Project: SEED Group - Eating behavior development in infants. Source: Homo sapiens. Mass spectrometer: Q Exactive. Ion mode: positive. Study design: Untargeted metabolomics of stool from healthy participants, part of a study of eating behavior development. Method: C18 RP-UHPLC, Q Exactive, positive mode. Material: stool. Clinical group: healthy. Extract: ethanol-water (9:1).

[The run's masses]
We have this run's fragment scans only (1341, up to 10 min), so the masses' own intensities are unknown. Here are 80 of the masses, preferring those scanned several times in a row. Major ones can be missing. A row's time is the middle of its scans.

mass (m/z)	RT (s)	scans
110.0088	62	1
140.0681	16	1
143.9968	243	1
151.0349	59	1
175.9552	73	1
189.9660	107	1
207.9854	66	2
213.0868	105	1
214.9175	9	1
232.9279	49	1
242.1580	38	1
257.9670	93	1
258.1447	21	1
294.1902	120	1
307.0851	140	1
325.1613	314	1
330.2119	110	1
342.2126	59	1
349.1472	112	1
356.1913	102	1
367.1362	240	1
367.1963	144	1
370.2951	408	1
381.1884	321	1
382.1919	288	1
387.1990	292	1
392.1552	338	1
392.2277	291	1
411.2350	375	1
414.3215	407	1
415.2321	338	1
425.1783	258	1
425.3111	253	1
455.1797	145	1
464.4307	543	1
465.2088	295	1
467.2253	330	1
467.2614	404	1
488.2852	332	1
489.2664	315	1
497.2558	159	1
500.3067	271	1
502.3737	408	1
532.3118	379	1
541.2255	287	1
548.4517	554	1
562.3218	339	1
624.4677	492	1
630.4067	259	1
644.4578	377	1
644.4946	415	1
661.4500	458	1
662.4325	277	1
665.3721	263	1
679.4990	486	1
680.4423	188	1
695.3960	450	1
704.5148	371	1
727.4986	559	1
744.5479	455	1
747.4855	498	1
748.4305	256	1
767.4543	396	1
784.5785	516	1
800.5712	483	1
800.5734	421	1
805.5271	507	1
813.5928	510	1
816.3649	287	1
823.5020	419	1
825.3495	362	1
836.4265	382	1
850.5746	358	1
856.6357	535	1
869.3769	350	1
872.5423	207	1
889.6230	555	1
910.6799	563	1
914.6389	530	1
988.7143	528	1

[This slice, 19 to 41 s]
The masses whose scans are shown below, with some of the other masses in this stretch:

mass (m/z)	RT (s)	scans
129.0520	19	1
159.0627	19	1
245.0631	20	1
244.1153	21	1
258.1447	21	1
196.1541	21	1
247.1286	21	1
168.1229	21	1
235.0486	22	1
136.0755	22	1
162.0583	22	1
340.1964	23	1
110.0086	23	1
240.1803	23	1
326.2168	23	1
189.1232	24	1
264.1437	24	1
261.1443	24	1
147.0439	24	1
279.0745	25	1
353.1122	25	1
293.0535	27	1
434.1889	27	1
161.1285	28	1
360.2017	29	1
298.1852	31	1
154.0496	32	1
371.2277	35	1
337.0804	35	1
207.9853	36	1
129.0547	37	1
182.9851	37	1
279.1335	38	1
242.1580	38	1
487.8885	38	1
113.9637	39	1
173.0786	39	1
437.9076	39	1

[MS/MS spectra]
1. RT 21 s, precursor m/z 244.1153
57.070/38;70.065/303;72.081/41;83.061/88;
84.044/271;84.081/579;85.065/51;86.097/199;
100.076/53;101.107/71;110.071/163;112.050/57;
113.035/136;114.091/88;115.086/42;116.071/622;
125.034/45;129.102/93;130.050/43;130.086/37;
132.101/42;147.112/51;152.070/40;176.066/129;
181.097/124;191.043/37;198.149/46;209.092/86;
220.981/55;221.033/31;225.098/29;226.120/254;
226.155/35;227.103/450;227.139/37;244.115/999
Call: Best ion formula, uncertain: C9H19NNaO5+. This ion alone may not settle the call.
Peak assignments:
- m/z 244.115 precursor
- m/z 152.070 C8H10NO2+
- m/z 132.101 C6H14NO2+
- m/z 130.086 C6H12NO2+
- m/z 130.050 C5H8NO3+
- m/z 116.071 C5H10NO2+
- m/z 114.091 C6H12NO+
- m/z 100.076 C5H10NO+
- m/z 86.097 C5H12N+
- m/z 85.065 C5H9O+
- m/z 84.081 C5H10N+
- m/z 84.044 C4H6NO+
- m/z 72.081 C4H10N+
- m/z 70.065 C4H8N+
- m/z 57.070 C4H9+

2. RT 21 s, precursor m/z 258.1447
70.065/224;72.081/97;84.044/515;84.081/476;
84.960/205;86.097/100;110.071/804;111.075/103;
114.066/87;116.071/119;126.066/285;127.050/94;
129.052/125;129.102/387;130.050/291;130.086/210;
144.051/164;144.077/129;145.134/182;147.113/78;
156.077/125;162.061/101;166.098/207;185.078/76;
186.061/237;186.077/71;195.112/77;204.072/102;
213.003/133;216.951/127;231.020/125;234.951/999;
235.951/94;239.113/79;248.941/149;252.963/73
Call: Ion C11H20N3O4+, likely [M+H]+ of C11H19N3O4; structure open. A better scan would help confirm this.
Peak assignments:
- m/z 195.112 C10H15N2O2+ loss of CH5NO2
- m/z 166.098 C8H12N3O+ loss of C3H8O3
- m/z 156.077 C6H10N3O2+
- m/z 147.113 C6H15N2O2+
- m/z 145.134 C7H17N2O+
- m/z 144.077 C5H10N3O2+
- m/z 130.086 C6H12NO2+
- m/z 130.050 C5H8NO3+
- m/z 129.102 C6H13N2O+
- m/z 127.050 C5H7N2O2+
- m/z 126.066 C5H8N3O+
- m/z 116.071 C5H10NO2+
- m/z 114.066 C4H8N3O+
- m/z 110.071 C5H8N3+
- m/z 86.097 C5H12N+
- m/z 84.081 C5H10N+
- m/z 84.044 C4H6NO+
- m/z 72.081 C4H10N+
- m/z 70.065 C4H8N+

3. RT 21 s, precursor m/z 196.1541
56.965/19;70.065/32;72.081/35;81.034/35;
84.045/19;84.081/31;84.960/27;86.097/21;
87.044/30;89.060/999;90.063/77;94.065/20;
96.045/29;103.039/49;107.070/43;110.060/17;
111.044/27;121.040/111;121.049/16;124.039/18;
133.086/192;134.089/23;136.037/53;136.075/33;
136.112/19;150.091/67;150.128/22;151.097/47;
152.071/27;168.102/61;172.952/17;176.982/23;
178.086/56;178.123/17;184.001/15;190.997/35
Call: Ion C8H22NO4+, likely [M+NH4]+ of C8H18O4; structure open.
Structure candidates for C8H18O4 [M+NH4]+, most likely first:
- 2-[2-(2-Ethoxyethoxy)ethoxy]ethanol, CCOCCOCCOCCO: 29%
- not listed: 71%
Peak assignments:
- m/z 151.097 C6H15O4+ loss of C2H7N
- m/z 107.070 C4H11O3+ loss of C4H11NO
- m/z 103.039 C4H7O3+
- m/z 89.060 C4H9O2+

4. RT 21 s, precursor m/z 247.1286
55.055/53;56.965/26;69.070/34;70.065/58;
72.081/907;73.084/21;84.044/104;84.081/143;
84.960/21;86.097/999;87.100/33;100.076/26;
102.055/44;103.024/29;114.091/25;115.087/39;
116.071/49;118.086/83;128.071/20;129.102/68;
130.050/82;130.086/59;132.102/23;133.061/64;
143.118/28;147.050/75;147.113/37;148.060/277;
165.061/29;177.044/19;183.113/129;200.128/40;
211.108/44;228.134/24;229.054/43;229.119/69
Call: Likely Val-Glu, CC(C)C(N)C(=O)NC(CCC(=O)O)C(=O)O or a close isomer (C10H18N2O5, [M+H]+).
Peak assignments:
- m/z 229.119 C10H17N2O4+ loss of H2O
- m/z 211.108 C10H15N2O3+ loss of 2 H2O
- m/z 183.113 C9H15N2O2+ loss of CH2O2 + H2O
- m/z 148.060 C5H10NO4+ loss of C5H9NO
- m/z 133.061 C4H9N2O3+
- m/z 130.086 C6H12NO2+
- m/z 130.050 C5H8NO3+
- m/z 129.102 C6H13N2O+
- m/z 118.086 C5H12NO2+
- m/z 116.071 C5H10NO2+
- m/z 102.055 C4H8NO2+
- m/z 86.097 C5H12N+
- m/z 84.081 C5H10N+
- m/z 84.044 C4H6NO+
- m/z 72.081 C4H10N+
- m/z 70.065 C4H8N+
- m/z 55.055 C4H7+

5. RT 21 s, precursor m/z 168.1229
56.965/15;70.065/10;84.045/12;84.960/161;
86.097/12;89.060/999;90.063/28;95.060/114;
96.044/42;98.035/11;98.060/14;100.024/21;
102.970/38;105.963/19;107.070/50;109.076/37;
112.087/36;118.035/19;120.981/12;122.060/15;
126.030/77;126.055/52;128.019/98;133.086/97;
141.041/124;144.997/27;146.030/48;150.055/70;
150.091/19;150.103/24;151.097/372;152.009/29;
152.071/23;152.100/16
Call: [M+NH4]+ of C6H14O4; best candidate, uncertain: Triethylene glycol, OCCOCCOCCO. Class: Organooxygen compounds.
Structure candidates for C6H14O4 [M+NH4]+, most likely first:
- Triethylene glycol, OCCOCCOCCO: 68%
- 1-[1-(1-hydroxyethoxy)ethoxy]ethanol, CC(O)OC(C)OC(C)O: 4%
- not listed: 28%
Peak assignments:
- m/z 151.097 C6H15O4+ loss of NH3
- m/z 107.070 C4H11O3+ loss of C2H7NO
- m/z 89.060 C4H9O2+

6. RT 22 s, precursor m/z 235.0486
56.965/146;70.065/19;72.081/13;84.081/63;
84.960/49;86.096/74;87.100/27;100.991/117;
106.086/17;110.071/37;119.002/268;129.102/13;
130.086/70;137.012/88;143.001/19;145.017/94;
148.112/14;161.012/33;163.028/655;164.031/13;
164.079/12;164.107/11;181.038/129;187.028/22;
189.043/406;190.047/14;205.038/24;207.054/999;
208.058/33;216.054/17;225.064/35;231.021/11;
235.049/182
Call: Likely metal adduct ion.

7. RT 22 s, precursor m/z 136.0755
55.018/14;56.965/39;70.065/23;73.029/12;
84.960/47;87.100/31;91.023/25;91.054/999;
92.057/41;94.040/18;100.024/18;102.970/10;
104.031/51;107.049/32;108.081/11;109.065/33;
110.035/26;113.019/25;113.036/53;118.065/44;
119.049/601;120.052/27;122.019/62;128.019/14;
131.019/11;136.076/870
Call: The ion is C8H10NO+. A better scan would help confirm this.
Peak assignments:
- m/z 136.076 precursor
- m/z 119.049 C8H7O+ loss of NH3
- m/z 118.065 C8H8N+ loss of H2O
- m/z 91.054 C7H7+ loss of CH3NO

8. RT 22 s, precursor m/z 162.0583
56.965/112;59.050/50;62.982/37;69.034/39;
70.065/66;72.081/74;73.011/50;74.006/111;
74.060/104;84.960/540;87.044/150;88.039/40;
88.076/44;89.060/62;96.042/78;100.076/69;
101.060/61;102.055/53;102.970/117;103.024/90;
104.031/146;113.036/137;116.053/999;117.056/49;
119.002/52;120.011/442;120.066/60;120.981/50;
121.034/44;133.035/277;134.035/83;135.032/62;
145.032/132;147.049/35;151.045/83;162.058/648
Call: Ion C6H12NO2S+, likely [M+H]+ of C6H11NO2S; structure open.
Structure candidates for C6H11NO2S [M+H]+, most likely first:
- 5,5-Dimethyl-1,3-thiazolane-4-carboxylic acid, CC1(C)SCNC1C(=O)O: 19%
- CC1(C)NC(C(=O)O)CS1: 8%
- allyl cysteine, C=CCNC(CS)C(=O)O: 3%
- not listed: 70%
Peak assignments:
- m/z 162.058 precursor
- m/z 145.032 C6H9O2S+ loss of NH3
- m/z 120.011 C3H6NO2S+ loss of C3H6
- m/z 116.053 C5H10NS+ loss of CH2O2
- m/z 102.055 C4H8NO2+ loss of C2H4S
- m/z 101.060 C5H9O2+ loss of CH3NS
- m/z 100.076 C5H10NO+ loss of CH2OS
- m/z 89.060 C4H9O2+ loss of C2H3NS
- m/z 88.076 C4H10NO+ loss of C2H2OS
- m/z 87.044 C4H7O2+ loss of C2H5NS
- m/z 74.060 C3H8NO+ loss of C3H4OS
- m/z 74.006 C2H4NS+ loss of C4H8O2
- m/z 73.011 C3H5S+ loss of C3H7NO2
- m/z 72.081 C4H10N+ loss of C2H2O2S
- m/z 70.065 C4H8N+ loss of C2H4O2S
- m/z 59.050 C3H7O+

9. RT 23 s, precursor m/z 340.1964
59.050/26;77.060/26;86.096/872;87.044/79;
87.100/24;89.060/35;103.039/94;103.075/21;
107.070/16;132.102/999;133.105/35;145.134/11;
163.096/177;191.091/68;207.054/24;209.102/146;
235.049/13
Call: Best ion formula, uncertain: C14H30NO8+.
Peak assignments:
- m/z 209.102 C8H17O6+
- m/z 191.091 C8H15O5+
- m/z 163.096 C7H15O4+
- m/z 132.102 C6H14NO2+
- m/z 103.039 C4H7O3+
- m/z 87.044 C4H7O2+
- m/z 86.096 C5H12N+

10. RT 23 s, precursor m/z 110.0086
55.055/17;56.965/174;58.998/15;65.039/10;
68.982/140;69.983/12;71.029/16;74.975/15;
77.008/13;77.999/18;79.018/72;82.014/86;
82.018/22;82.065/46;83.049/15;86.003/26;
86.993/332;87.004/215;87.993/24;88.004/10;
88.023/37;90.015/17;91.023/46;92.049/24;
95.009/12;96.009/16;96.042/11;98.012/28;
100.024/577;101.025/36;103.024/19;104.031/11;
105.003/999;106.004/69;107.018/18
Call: Reads as magnesium adduct ion (MgC3H4NO2+).

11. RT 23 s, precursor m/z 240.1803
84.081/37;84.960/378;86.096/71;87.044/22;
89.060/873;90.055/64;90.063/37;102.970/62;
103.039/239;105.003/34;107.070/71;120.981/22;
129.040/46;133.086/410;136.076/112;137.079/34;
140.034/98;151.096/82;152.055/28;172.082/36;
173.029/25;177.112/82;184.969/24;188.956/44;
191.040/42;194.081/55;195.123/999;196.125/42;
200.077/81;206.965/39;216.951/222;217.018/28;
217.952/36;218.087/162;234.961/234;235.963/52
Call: Ion C10H26NO5+, likely [M+NH4]+ of C10H22O5; structure open. Class: Organooxygen compounds.
Structure candidates for C10H22O5 [M+NH4]+, most likely first:
- 3,6,9,12-Tetraoxatetradecan-1-ol, CCOCCOCCOCCOCCO: 51%
- not listed: 49%
Peak assignments:
- m/z 195.123 C8H19O5+ loss of C2H7N
- m/z 177.112 C8H17O4+
- m/z 151.096 C6H15O4+ loss of C4H11NO
- m/z 107.070 C4H11O3+
- m/z 103.039 C4H7O3+
- m/z 89.060 C4H9O2+

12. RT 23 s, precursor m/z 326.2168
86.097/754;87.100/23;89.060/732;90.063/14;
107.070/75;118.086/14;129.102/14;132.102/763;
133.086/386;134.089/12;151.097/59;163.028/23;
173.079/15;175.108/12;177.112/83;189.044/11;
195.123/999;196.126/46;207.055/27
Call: Best ion formula, uncertain: C14H32NO7+. This ion alone may not settle the call.
Peak assignments:
- m/z 195.123 C8H19O5+
- m/z 177.112 C8H17O4+
- m/z 151.097 C6H15O4+
- m/z 132.102 C6H14NO2+
- m/z 107.070 C4H11O3+
- m/z 89.060 C4H9O2+
- m/z 86.097 C5H12N+

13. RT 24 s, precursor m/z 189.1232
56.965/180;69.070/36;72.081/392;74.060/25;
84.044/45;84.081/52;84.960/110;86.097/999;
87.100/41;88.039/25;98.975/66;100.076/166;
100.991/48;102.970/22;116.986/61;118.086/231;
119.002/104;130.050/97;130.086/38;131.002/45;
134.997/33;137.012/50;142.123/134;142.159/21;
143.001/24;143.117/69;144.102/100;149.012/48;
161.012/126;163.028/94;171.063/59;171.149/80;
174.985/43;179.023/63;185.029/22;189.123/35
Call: Ion C8H17N2O3+, likely [M+H]+ of C8H16N2O3; structure open. Class: Carboxylic acids and derivatives.
Peak assignments:
- m/z 189.123 precursor
- m/z 144.102 C7H14NO2+ loss of CH3NO
- m/z 143.117 C7H15N2O+ loss of CH2O2
- m/z 130.050 C5H8NO3+ loss of C3H9N
- m/z 118.086 C5H12NO2+ loss of C3H5NO
- m/z 100.076 C5H10NO+ loss of C3H7NO2
- m/z 86.097 C5H12N+
- m/z 84.081 C5H10N+
- m/z 84.044 C4H6NO+
- m/z 72.081 C4H10N+

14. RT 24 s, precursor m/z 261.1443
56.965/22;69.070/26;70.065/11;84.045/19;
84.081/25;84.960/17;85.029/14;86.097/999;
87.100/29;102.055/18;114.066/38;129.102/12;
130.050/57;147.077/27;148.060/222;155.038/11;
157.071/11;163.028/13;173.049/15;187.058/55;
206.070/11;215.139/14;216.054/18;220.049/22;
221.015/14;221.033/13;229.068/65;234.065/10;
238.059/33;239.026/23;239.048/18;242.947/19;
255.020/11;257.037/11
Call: Ion C11H21N2O5+, likely [M+H]+ of C11H20N2O5; structure open. Class: Carboxylic acids and derivatives.
Structure candidates for C11H20N2O5 [M+H]+, most likely first:
- Isoleucylglutamate, CCC(C)C(N)C(=O)NC(CCC(=O)O)C(=O)O: 16%
- Leu-Glu, CC(C)CC(N)C(=O)NC(CCC(=O)O)C(=O)O: 8%
- not listed: 76%
Peak assignments:
- m/z 148.060 C5H10NO4+
- m/z 130.050 C5H8NO3+
- m/z 86.097 C5H12N+

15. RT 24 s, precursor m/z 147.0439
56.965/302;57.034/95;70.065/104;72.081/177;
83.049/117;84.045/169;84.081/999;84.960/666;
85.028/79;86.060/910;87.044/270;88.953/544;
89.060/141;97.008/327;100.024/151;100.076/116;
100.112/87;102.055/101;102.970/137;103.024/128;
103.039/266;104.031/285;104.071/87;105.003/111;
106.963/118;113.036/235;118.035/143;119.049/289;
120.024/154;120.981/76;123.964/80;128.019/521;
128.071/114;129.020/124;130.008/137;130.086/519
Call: Precursor loses CO to 119.049. Small ions: 86.060 C4H8NO+, 84.081 C5H10N+, 84.045 C4H6NO+, 83.049 C5H7O+, 72.081 C4H10N+, 70.065 C4H8N+, 57.034 C3H5O+. No formula scored well. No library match.

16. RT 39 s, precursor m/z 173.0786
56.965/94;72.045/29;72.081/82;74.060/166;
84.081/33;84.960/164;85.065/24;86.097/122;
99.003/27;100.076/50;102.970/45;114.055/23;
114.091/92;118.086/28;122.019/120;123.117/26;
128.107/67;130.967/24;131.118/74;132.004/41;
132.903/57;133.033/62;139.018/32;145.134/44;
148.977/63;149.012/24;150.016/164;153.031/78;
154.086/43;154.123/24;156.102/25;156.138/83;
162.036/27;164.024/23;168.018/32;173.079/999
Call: Small ions: 114.055 C5H8NO2+. No formula scored well. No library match.

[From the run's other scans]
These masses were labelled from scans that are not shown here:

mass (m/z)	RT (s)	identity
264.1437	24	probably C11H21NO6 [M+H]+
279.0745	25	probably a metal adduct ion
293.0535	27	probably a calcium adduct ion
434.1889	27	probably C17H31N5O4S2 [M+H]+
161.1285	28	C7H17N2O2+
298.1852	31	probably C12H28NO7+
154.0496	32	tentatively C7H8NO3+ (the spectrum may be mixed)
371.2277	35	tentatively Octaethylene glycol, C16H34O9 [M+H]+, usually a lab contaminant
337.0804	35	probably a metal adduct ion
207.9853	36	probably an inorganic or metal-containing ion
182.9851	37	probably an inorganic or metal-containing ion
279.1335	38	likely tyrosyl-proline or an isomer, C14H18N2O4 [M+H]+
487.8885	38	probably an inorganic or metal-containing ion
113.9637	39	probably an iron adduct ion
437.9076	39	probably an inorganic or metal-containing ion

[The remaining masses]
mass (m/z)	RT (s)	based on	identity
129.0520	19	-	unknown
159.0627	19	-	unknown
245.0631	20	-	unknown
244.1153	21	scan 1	tentatively C9H19NNaO5+
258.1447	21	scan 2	probably C11H19N3O4 [M+H]+
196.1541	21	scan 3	probably C8H18O4 [M+NH4]+
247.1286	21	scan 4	likely Val-Glu or an isomer, C10H18N2O5 [M+H]+
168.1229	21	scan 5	tentatively Triethylene glycol, C6H14O4 [M+NH4]+, usually a lab contaminant
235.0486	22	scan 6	probably a metal adduct ion
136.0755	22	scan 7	probably C8H10NO+
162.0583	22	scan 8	probably C6H11NO2S [M+H]+
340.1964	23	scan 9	tentatively C14H30NO8+
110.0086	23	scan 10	probably a magnesium adduct ion
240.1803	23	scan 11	probably C10H22O5 [M+NH4]+
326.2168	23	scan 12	tentatively C14H32NO7+
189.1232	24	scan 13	probably C8H16N2O3 [M+H]+
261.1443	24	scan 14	probably C11H20N2O5 [M+H]+
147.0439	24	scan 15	unknown
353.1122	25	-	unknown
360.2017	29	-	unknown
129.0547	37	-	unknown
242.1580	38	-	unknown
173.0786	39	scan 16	unknown